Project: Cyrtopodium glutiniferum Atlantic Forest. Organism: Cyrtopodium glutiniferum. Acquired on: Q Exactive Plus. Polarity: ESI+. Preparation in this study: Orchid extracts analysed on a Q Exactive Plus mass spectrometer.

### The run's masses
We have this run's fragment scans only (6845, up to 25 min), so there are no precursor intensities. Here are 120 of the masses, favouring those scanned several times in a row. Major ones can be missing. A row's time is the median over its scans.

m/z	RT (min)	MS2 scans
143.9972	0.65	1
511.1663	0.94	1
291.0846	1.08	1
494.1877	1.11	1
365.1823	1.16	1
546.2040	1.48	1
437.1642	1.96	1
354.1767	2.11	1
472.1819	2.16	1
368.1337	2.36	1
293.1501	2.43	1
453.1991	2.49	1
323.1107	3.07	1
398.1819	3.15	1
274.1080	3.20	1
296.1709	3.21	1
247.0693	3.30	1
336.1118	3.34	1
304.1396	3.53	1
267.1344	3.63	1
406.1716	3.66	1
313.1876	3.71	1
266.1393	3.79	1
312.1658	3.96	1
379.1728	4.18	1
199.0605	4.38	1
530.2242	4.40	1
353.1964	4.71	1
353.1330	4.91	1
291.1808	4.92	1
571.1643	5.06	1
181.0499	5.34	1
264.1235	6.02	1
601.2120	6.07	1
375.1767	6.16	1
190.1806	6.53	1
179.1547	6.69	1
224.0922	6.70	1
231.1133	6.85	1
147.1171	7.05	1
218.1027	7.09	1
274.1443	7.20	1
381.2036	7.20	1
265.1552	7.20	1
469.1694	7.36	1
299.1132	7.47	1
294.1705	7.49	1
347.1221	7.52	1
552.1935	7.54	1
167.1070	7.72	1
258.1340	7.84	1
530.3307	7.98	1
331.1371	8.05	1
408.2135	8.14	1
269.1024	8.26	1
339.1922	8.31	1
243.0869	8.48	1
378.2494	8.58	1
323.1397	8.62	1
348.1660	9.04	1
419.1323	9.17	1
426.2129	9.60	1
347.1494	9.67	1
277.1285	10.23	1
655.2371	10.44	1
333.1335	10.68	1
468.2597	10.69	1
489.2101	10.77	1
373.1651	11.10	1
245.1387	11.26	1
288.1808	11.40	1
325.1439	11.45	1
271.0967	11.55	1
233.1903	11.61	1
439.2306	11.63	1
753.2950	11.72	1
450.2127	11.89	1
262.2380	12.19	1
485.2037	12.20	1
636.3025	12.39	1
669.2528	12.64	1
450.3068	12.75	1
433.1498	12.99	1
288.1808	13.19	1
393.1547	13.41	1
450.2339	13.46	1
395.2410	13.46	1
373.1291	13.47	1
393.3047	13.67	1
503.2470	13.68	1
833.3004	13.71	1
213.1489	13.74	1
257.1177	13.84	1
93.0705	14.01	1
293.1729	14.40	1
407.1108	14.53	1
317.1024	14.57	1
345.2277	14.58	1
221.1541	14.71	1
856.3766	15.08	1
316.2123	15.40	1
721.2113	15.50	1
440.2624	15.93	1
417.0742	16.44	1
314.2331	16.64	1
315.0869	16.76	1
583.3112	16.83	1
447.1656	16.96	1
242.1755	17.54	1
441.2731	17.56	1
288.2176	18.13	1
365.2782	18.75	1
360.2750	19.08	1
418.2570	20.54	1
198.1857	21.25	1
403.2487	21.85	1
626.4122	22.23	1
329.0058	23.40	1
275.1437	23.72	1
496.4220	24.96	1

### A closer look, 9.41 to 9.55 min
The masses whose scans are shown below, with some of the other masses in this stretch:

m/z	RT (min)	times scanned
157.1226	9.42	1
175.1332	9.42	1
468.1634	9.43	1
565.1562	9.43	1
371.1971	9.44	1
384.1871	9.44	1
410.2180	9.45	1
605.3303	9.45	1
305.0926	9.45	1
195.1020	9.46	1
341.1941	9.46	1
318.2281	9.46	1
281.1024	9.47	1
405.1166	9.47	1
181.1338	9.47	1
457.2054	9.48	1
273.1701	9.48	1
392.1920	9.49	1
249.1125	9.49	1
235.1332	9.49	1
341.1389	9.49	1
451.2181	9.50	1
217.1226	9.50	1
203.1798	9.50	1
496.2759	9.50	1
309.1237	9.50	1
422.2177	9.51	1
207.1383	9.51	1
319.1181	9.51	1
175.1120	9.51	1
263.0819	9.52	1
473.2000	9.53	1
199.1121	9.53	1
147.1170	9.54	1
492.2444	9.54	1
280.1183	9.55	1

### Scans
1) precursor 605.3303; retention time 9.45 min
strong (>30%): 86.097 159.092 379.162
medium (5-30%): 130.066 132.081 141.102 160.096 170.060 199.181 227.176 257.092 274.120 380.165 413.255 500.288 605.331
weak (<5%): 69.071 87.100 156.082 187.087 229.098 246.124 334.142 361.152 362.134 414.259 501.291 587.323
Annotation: Ion C29H45N6O8+, likely [M+H]+ of C29H44N6O8; structure open. Class: Polypeptides.
Annotated peaks: m/z 605.331 C29H45N6O8+ precursor | m/z 500.288 C26H38N5O5+ | m/z 413.255 C22H37O7+ | m/z 379.162 C17H23N4O6+ | m/z 274.120 C14H16N3O3+ | m/z 227.176 C12H23N2O2+ | m/z 199.181 C11H23N2O+ | m/z 170.060 C11H8NO+ | m/z 159.092 C10H11N2+ | m/z 156.082 C11H10N+ | m/z 141.102 C7H13N2O+ | m/z 132.081 C9H10N+ | m/z 130.066 C9H8N+ | m/z 86.097 C5H12N+

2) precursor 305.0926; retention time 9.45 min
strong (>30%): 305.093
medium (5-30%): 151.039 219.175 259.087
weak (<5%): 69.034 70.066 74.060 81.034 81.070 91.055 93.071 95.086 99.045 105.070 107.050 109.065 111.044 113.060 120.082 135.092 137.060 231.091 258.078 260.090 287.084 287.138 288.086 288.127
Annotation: Losses from the precursor: H2O to 287.084, CH2O2 to 259.087. Fragments with one fitting formula: 113.060 C6H9O2+, 111.044 C6H7O2+, 109.065 C7H9O+, 107.050 C7H7O+, 105.070 C8H9+, 99.045 C5H7O2+, 95.086 C7H11+, 93.071 C7H9+, 91.055 C7H7+, 81.070 C6H9+, 81.034 C5H5O+, 74.060 C3H8NO+, 70.066 C4H8N+, 69.034 C4H5O+.

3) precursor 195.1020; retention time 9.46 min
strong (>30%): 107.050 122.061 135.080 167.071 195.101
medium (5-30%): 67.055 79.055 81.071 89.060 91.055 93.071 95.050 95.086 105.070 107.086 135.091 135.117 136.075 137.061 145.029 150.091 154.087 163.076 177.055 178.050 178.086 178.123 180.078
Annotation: Losses from the precursor: C2H4 to 167.071, CH4O to 163.076, C2H4O2 to 135.080. Fragments with one fitting formula: 154.087 C8H12NO2+, 137.061 C8H9O2+, 135.117 C10H15+, 122.061 C7H8NO+, 107.086 C8H11+, 107.050 C7H7O+, 105.070 C8H9+, 95.086 C7H11+, 95.050 C6H7O+, 93.071 C7H9+, 91.055 C7H7+, 89.060 C4H9O2+, 81.071 C6H9+, 79.055 C6H7+. Often a marker: 89.060 (polyethylene glycol unit); isomers are possible.

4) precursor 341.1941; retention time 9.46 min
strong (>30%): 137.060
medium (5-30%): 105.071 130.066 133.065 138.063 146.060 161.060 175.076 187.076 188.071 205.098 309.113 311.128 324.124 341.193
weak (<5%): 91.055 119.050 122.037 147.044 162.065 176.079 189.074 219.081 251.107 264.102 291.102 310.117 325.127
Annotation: Fragments with one fitting formula: 146.060 C9H8NO+, 130.066 C9H8N+, 105.071 C8H9+. Often a marker: 130.066 (indole methylene); isomers are possible.

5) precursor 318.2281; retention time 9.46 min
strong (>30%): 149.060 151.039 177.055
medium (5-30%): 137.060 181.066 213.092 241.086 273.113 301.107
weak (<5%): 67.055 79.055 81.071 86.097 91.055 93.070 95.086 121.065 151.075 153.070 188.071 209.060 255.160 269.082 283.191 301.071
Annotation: Tentative composition C16H32NO5+. This ion alone may not settle the call. Much of the strong signal is not assigned to this ion.

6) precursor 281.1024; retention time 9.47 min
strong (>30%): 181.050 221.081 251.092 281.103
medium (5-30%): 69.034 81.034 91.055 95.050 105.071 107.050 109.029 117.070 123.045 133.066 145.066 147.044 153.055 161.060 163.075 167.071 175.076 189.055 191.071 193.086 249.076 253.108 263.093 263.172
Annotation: Ion formula C14H17O6+; adduct and structure open.
Possible structures for C14H16O6 [M+H]+ (probability): 0.07 COC(=O)C1=C2COCC2C2=C(COC2)C1C(=O)OC | 0.05 Zhepeiresinol, COc1cc(C2OCC3C(=O)OCC32)cc(OC)c1O | 0.88 other
Annotated peaks: m/z 281.103 C14H17O6+ precursor | m/z 263.093 C14H15O5+ loss of H2O | m/z 253.108 C13H17O5+ loss of CO | m/z 251.092 C13H15O5+ loss of CH2O | m/z 193.086 C11H13O3+ loss of C3H4O3 | m/z 191.071 C11H11O3+ loss of C3H6O3 | m/z 189.055 C11H9O3+ loss of C3H8O3 | m/z 181.050 C9H9O4+ | m/z 175.076 C11H11O2+ | m/z 167.071 C9H11O3+ | m/z 163.075 C10H11O2+ | m/z 161.060 C10H9O2+ | m/z 153.055 C8H9O3+ | m/z 147.044 C9H7O2+ | m/z 145.066 C10H9O+ | m/z 133.066 C9H9O+ | m/z 123.045 C7H7O2+ | m/z 117.070 C9H9+ | m/z 109.029 C6H5O2+ | m/z 107.050 C7H7O+ | m/z 105.071 C8H9+ | m/z 95.050 C6H7O+ | m/z 91.055 C7H7+ | m/z 81.034 C5H5O+ | m/z 69.034 C4H5O+

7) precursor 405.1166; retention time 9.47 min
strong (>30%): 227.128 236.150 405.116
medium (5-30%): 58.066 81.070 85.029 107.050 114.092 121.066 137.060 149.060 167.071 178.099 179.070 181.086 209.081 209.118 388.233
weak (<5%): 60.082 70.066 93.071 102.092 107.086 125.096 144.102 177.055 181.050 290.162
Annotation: Ion C15H26KO10+, likely [M+K]+ of C15H26O10; structure open. Class: Organooxygen compounds. This ion alone may not settle the call.
Annotated peaks: m/z 405.116 C15H26KO10+ precursor | m/z 227.128 C12H19O4+ | m/z 209.118 C12H17O3+ | m/z 209.081 C11H13O4+ | m/z 181.086 C10H13O3+ | m/z 181.050 C9H9O4+ | m/z 179.070 C10H11O3+ | m/z 178.099 C11H14O2+• | m/z 177.055 C10H9O3+ | m/z 167.071 C9H11O3+ | m/z 149.060 C9H9O2+ | m/z 137.060 C8H9O2+ | m/z 125.096 C8H13O+ | m/z 121.066 C8H9O+ | m/z 107.086 C8H11+ | m/z 107.050 C7H7O+ | m/z 93.071 C7H9+ | m/z 85.029 C4H5O2+ | m/z 81.070 C6H9+

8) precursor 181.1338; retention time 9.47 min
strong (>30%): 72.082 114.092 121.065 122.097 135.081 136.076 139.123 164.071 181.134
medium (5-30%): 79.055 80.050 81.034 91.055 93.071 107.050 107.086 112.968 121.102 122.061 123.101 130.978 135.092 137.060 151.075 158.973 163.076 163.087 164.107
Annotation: Ion C10H17N2O+, likely [M+H]+ of C10H16N2O; structure open.
Possible structures for C10H16N2O [M+H]+ (probability): 0.14 CC(=O)NCCCCn1cccc1 (in silico) | 0.86 other
Annotated peaks: m/z 181.134 C10H17N2O+ precursor | m/z 139.123 C8H15N2+ loss of C2H2O | m/z 136.076 C8H10NO+ loss of C2H7N | m/z 135.092 C8H11N2+ loss of C2H6O | m/z 135.081 C9H11O+ loss of CH6N2 | m/z 122.097 C8H12N+ loss of C2H5NO | m/z 122.061 C7H8NO+ loss of C3H9N | m/z 121.102 C9H13+ loss of CH4N2O | m/z 121.065 C8H9O+ loss of C2H8N2 | m/z 114.092 C6H12NO+ loss of C4H5N | m/z 107.086 C8H11+ loss of C2H6N2O | m/z 107.050 C7H7O+ loss of C3H10N2 | m/z 93.071 C7H9+ loss of C3H8N2O | m/z 91.055 C7H7+ loss of C3H10N2O | m/z 81.034 C5H5O+ | m/z 80.050 C5H6N+ | m/z 79.055 C6H7+ | m/z 72.082 C4H10N+

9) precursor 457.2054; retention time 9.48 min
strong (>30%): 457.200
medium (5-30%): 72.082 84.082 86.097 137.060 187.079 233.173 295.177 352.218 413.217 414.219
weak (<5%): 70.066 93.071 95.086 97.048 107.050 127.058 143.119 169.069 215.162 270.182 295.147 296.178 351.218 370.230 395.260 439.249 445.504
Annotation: Losses from the precursor: CO2 to 413.217. Fragments with one fitting formula: 143.119 C7H15N2O+, 107.050 C7H7O+, 95.086 C7H11+, 93.071 C7H9+, 86.097 C5H12N+, 84.082 C5H10N+, 72.082 C4H10N+, 70.066 C4H8N+. Often a marker: 86.097 (leucine or isoleucine immonium), 84.082 (lysine or pipecolate immonium), 70.066 (proline immonium); isomers are possible.

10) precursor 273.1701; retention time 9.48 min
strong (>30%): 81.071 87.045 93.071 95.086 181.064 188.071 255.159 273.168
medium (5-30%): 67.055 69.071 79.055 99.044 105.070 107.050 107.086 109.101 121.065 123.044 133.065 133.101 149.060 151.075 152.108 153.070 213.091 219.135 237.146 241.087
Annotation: Losses from the precursor: H2O to 255.159. Fragments with one fitting formula: 152.108 C9H14NO+, 109.101 C8H13+, 107.086 C8H11+, 99.044 C5H7O2+, 95.086 C7H11+, 93.071 C7H9+, 87.045 C4H7O2+, 81.071 C6H9+, 79.055 C6H7+, 69.071 C5H9+.

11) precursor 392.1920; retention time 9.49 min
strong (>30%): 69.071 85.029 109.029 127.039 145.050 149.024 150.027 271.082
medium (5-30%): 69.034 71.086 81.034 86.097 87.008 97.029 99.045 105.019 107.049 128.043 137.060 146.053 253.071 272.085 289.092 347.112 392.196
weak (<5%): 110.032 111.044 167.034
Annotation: Ion C17H30NO9+, likely [M+NH4]+ of C17H26O9; structure open.
Annotated peaks: m/z 392.196 C17H30NO9+ precursor | m/z 167.034 C8H7O4+ | m/z 149.024 C8H5O3+ | m/z 145.050 C6H9O4+ | m/z 137.060 C8H9O2+ | m/z 127.039 C6H7O3+ | m/z 109.029 C6H5O2+ | m/z 107.049 C7H7O+ | m/z 105.019 C3H5O4+ | m/z 99.045 C5H7O2+ | m/z 97.029 C5H5O2+ | m/z 87.008 C3H3O3+ | m/z 85.029 C4H5O2+ | m/z 81.034 C5H5O+ | m/z 71.086 C5H11+ | m/z 69.071 C5H9+ | m/z 69.034 C4H5O+

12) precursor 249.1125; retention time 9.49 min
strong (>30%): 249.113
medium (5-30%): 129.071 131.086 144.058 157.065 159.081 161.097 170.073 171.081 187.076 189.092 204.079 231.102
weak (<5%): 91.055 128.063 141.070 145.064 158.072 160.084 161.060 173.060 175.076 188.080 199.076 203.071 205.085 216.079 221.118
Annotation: Ion formula C14H17O4+; adduct and structure open.
Annotated peaks: m/z 249.113 C14H17O4+ precursor | m/z 231.102 C14H15O3+ loss of H2O | m/z 221.118 C13H17O3+ loss of CO | m/z 216.079 C13H12O3+• | m/z 204.079 C12H12O3+• | m/z 203.071 C12H11O3+ loss of C2H6O | m/z 199.076 C13H11O2+ | m/z 189.092 C12H13O2+ loss of C2H4O2 | m/z 187.076 C12H11O2+ loss of C2H6O2 | m/z 175.076 C11H11O2+ loss of C3H6O2 | m/z 173.060 C11H9O2+ loss of C3H8O2 | m/z 171.081 C12H11O+ loss of C2H6O3 | m/z 170.073 C12H10O+• | m/z 161.097 C11H13O+ loss of C3H4O3 | m/z 161.060 C10H9O2+ loss of C4H8O2 | m/z 159.081 C11H11O+ loss of C3H6O3 | m/z 157.065 C11H9O+ loss of C3H8O3 | m/z 144.058 C10H8O+• | m/z 141.070 C11H9+ | m/z 131.086 C10H11+ | m/z 129.071 C10H9+ | m/z 128.063 C10H8+• | m/z 91.055 C7H7+

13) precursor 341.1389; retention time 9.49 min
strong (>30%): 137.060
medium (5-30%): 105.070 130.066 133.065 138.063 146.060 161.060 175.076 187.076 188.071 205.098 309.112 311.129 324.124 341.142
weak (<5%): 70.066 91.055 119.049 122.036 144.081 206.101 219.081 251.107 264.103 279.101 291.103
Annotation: Ion formula C20H21O5+; adduct and structure open.
Annotated peaks: m/z 341.142 C20H21O5+ precursor | m/z 311.129 C19H19O4+ loss of CH2O | m/z 187.076 C12H11O2+ | m/z 175.076 C11H11O2+ | m/z 161.060 C10H9O2+ | m/z 137.060 C8H9O2+ | m/z 133.065 C9H9O+ | m/z 105.070 C8H9+

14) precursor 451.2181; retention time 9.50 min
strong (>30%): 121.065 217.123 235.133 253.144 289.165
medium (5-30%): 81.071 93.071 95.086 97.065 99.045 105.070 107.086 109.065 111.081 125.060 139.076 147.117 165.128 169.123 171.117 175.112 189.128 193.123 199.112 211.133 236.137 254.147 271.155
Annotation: Ion C20H35O11+, likely [M+H]+ of C20H34O11; structure open.
Possible structures for C20H34O11 [M+H]+ (probability): 0.24 CC(CC=CCC(C)C(CC(=O)O)OC1OC(CO)C(O)C(O)C1O)C(O)CC(=O)O | 0.76 other
Annotated peaks: m/z 289.165 C14H25O6+ | m/z 271.155 C14H23O5+ | m/z 253.144 C14H21O4+ | m/z 235.133 C14H19O3+ | m/z 217.123 C14H17O2+ | m/z 211.133 C12H19O3+ | m/z 199.112 C14H15O+ | m/z 193.123 C12H17O2+ | m/z 189.128 C13H17O+ | m/z 175.112 C12H15O+ | m/z 171.117 C13H15+ | m/z 169.123 C10H17O2+ | m/z 165.128 C11H17O+ | m/z 147.117 C11H15+ | m/z 139.076 C8H11O2+ | m/z 125.060 C7H9O2+ | m/z 121.065 C8H9O+ | m/z 111.081 C7H11O+ | m/z 109.065 C7H9O+ | m/z 107.086 C8H11+ | m/z 105.070 C8H9+ | m/z 99.045 C5H7O2+ | m/z 97.065 C6H9O+ | m/z 95.086 C7H11+ | m/z 93.071 C7H9+ | m/z 81.071 C6H9+

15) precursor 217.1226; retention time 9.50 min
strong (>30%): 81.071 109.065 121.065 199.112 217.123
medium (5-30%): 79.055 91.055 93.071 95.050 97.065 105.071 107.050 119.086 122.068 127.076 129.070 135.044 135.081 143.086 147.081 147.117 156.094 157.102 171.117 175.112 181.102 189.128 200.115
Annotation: Ion formula C14H17O2+; adduct and structure open.
Annotated peaks: m/z 217.123 C14H17O2+ precursor | m/z 199.112 C14H15O+ loss of H2O | m/z 189.128 C13H17O+ loss of CO | m/z 181.102 C14H13+ loss of 2 H2O | m/z 175.112 C12H15O+ loss of C2H2O | m/z 171.117 C13H15+ loss of CH2O2 | m/z 157.102 C12H13+ loss of C2H4O2 | m/z 147.117 C11H15+ loss of C3H2O2 | m/z 147.081 C10H11O+ loss of C4H6O | m/z 143.086 C11H11+ loss of C3H6O2 | m/z 135.081 C9H11O+ loss of C5H6O | m/z 135.044 C8H7O2+ loss of C6H10 | m/z 129.070 C10H9+ loss of C4H8O2 | m/z 127.076 C7H11O2+ loss of C7H6 | m/z 121.065 C8H9O+ loss of C6H8O | m/z 119.086 C9H11+ loss of C5H6O2 | m/z 109.065 C7H9O+ | m/z 107.050 C7H7O+ | m/z 105.071 C8H9+ | m/z 97.065 C6H9O+ | m/z 95.050 C6H7O+ | m/z 93.071 C7H9+ | m/z 91.055 C7H7+ | m/z 81.071 C6H9+ | m/z 79.055 C6H7+

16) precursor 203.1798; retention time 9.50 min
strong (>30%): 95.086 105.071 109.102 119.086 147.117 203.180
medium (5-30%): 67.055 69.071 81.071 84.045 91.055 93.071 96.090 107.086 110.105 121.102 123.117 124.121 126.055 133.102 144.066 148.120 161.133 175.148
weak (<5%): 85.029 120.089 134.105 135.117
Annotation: Ion formula C15H23+; adduct and structure open.
Annotated peaks: m/z 203.180 C15H23+ precursor | m/z 175.148 C13H19+ loss of C2H4 | m/z 161.133 C12H17+ loss of C3H6 | m/z 147.117 C11H15+ loss of C4H8 | m/z 135.117 C10H15+ loss of C5H8 | m/z 133.102 C10H13+ loss of C5H10 | m/z 123.117 C9H15+ loss of C6H8 | m/z 121.102 C9H13+ loss of C6H10 | m/z 119.086 C9H11+ loss of C6H12 | m/z 109.102 C8H13+ loss of C7H10 | m/z 107.086 C8H11+ loss of C7H12 | m/z 105.071 C8H9+ loss of C7H14 | m/z 95.086 C7H11+ | m/z 93.071 C7H9+ | m/z 91.055 C7H7+ | m/z 81.071 C6H9+ | m/z 69.071 C5H9+ | m/z 67.055 C5H7+

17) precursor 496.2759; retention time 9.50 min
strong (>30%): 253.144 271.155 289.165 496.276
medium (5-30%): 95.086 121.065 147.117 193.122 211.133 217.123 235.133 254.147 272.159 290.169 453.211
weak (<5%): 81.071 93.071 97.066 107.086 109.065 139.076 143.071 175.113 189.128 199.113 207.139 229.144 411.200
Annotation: Ion C22H42NO11+, likely [M+NH4]+ of C22H38O11; structure open.
Annotated peaks: m/z 496.276 C22H42NO11+ precursor | m/z 289.165 C14H25O6+ | m/z 271.155 C14H23O5+ | m/z 253.144 C14H21O4+ | m/z 235.133 C14H19O3+ | m/z 229.144 C12H21O4+ | m/z 217.123 C14H17O2+ | m/z 207.139 C13H19O2+ | m/z 199.113 C14H15O+ | m/z 193.122 C12H17O2+ | m/z 175.113 C12H15O+ | m/z 147.117 C11H15+ | m/z 121.065 C8H9O+ | m/z 109.065 C7H9O+ | m/z 95.086 C7H11+ | m/z 81.071 C6H9+

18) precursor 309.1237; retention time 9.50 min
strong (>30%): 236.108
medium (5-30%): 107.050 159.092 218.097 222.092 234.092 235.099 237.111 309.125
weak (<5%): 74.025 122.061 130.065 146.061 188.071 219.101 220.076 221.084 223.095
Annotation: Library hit: 1-(4-hydroxyphenyl)-2,3,4,9-tetrahydro-1H-beta-carboline-3-carboxylic acid; C18H16N2O3; [M+H]+; O=C(O)C1Cc2c([nH]c3ccccc23)C(c2ccc(O)cc2)N1. (Alkaloids and derivatives / Harmala alkaloids).
Annotated peaks: m/z 309.125 C18H17N2O3+ precursor | m/z 236.108 C16H14NO+ loss of C2H3NO2 | m/z 234.092 C16H12NO+ loss of C2H5NO2 | m/z 222.092 C15H12NO+ loss of C3H5NO2 | m/z 220.076 C15H10NO+ loss of C3H7NO2 | m/z 218.097 C16H12N+ loss of C2H5NO3 | m/z 188.071 C11H10NO2+ | m/z 159.092 C10H11N2+ tryptophan immonium | m/z 146.061 C9H8NO+ | m/z 130.065 C9H8N+ indolylmethyl (quinolinium) | m/z 122.061 C7H8NO+ | m/z 107.050 C7H7O+ | m/z 74.025 C2H4NO2+

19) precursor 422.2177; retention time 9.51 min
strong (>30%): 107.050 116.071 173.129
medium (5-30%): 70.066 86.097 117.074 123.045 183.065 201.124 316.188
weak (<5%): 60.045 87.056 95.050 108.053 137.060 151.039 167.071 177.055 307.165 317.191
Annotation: Tentative composition C22H32NO7+. A better scan would help confirm this.
Annotated peaks: m/z 183.065 C9H11O4+ | m/z 167.071 C9H11O3+ | m/z 137.060 C8H9O2+ | m/z 123.045 C7H7O2+ | m/z 107.050 C7H7O+

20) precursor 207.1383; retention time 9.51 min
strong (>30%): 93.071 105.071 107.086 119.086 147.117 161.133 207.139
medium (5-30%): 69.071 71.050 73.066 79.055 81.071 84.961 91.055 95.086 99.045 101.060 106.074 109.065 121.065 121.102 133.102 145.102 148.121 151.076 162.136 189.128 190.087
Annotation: Ion formula C13H19O2+; adduct and structure open.
Annotated peaks: m/z 207.139 C13H19O2+ precursor | m/z 189.128 C13H17O+ loss of H2O | m/z 161.133 C12H17+ loss of CH2O2 | m/z 151.076 C9H11O2+ loss of C4H8 | m/z 147.117 C11H15+ loss of C2H4O2 | m/z 145.102 C11H13+ loss of C2H6O2 | m/z 133.102 C10H13+ loss of C3H6O2 | m/z 121.102 C9H13+ loss of C4H6O2 | m/z 121.065 C8H9O+ loss of C5H10O | m/z 119.086 C9H11+ loss of C4H8O2 | m/z 109.065 C7H9O+ loss of C6H10O | m/z 107.086 C8H11+ | m/z 105.071 C8H9+ | m/z 101.060 C5H9O2+ | m/z 99.045 C5H7O2+ | m/z 95.086 C7H11+ | m/z 93.071 C7H9+ | m/z 91.055 C7H7+ | m/z 81.071 C6H9+ | m/z 79.055 C6H7+ | m/z 73.066 C4H9O+ | m/z 71.050 C4H7O+ | m/z 69.071 C5H9+

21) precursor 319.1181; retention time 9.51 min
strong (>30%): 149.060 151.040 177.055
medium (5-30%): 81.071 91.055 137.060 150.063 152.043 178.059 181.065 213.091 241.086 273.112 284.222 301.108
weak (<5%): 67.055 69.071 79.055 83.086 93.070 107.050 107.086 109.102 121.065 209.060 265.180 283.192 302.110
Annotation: Ion C17H19O6+, likely [M+H]+ of C17H18O6; structure open.
Possible structures for C17H18O6 [M+H]+ (probability): 0.11 COc1cc(C(=O)C(CO)c2ccc(O)c(OC)c2)ccc1O | 0.11 Erone, COc1cc(C(=O)C(CO)Oc2ccccc2OC)ccc1O | 0.04 COc1ccc(C(=O)C(O)Cc2ccc(O)c(OC)c2)c(O)c1 | 0.74 other
Annotated peaks: m/z 213.091 C14H13O2+ | m/z 177.055 C10H9O3+ | m/z 151.040 C8H7O3+ | m/z 149.060 C9H9O2+ | m/z 137.060 C8H9O2+ | m/z 107.086 C8H11+ | m/z 91.055 C7H7+ | m/z 81.071 C6H9+

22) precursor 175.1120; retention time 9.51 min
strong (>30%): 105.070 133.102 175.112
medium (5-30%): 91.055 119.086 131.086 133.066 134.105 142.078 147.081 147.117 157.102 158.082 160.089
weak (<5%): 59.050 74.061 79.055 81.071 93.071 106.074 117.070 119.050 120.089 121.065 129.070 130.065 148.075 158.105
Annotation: Ion formula C12H15O+; adduct and structure open.
Annotated peaks: m/z 175.112 C12H15O+ precursor | m/z 160.089 C11H12O+• | m/z 157.102 C12H13+ loss of H2O | m/z 147.117 C11H15+ loss of CO | m/z 147.081 C10H11O+ loss of C2H4 | m/z 142.078 C11H10+• | m/z 133.102 C10H13+ loss of C2H2O | m/z 133.066 C9H9O+ loss of C3H6 | m/z 131.086 C10H11+ loss of C2H4O | m/z 129.070 C10H9+ loss of C2H6O | m/z 121.065 C8H9O+ loss of C4H6 | m/z 119.086 C9H11+ loss of C3H4O | m/z 119.050 C8H7O+ loss of C4H8 | m/z 117.070 C9H9+ loss of C3H6O | m/z 105.070 C8H9+ loss of C4H6O | m/z 93.071 C7H9+ loss of C5H6O | m/z 91.055 C7H7+ loss of C5H8O | m/z 81.071 C6H9+ loss of C6H6O | m/z 79.055 C6H7+ loss of C6H8O | m/z 59.050 C3H7O+

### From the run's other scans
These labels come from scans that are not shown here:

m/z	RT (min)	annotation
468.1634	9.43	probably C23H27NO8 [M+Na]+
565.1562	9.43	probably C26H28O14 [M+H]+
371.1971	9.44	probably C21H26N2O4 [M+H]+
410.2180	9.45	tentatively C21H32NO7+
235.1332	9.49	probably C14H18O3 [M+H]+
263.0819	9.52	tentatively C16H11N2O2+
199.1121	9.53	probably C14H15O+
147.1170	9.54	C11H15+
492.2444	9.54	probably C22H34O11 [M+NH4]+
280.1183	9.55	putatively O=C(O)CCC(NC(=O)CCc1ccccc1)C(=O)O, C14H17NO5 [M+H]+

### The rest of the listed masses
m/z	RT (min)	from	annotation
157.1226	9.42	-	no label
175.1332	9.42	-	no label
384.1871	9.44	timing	probably [M+NH4]+ of the molecule that gives 405.1166 (C15H26O10)
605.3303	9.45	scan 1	probably C29H44N6O8 [M+H]+
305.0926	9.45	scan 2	no label
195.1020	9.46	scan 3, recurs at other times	no label (perhaps background, or a peak's tail)
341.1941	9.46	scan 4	no label
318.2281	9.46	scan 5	tentatively C16H32NO5+ (the spectrum may be mixed)
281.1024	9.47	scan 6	C14H17O6+
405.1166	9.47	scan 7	probably C15H26O10 [M+K]+
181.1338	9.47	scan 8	probably C10H16N2O [M+H]+
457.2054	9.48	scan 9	no label
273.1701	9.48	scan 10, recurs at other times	no label (perhaps background, or a peak's tail)
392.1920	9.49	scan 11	probably C17H26O9 [M+NH4]+
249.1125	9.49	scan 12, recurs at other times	C14H17O4+ (perhaps background, or a peak's tail)
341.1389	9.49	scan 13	C20H21O5+
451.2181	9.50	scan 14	probably C20H34O11 [M+H]+
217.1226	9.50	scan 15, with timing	probably [M+H-H2O]+ of the molecule that gives 235.1332 (C14H18O3)
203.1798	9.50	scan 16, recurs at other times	C15H23+ (perhaps background, or a peak's tail)
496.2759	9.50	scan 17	probably C22H38O11 [M+NH4]+
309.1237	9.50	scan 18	putatively 1-(4-hydroxyphenyl)-2,3,4,9-tetrahydro-1H-beta-carboline-3-carboxylic acid, C18H16N2O3 [M+H]+
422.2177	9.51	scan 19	tentatively C22H32NO7+
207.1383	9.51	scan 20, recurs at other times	C13H19O2+ (perhaps background, or a peak's tail)
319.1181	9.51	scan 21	probably C17H18O6 [M+H]+
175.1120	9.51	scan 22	C12H15O+
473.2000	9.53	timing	probably [M+Na]+ of the molecule that gives 451.2181 (C20H34O11)

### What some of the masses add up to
- At 9.47 min, 2 masses probably come from one molecule, C15H26O10: 405.1166 [M+K]+ and 384.1871 [M+NH4]+.
- At 9.49 min, 2 masses probably come from one molecule, C14H18O3: 235.1332 [M+H]+ and 217.1226 [M+H-H2O]+.
- At 9.50 min, 2 masses probably come from one molecule, C20H34O11: 451.2181 [M+H]+ and 473.2000 [M+Na]+.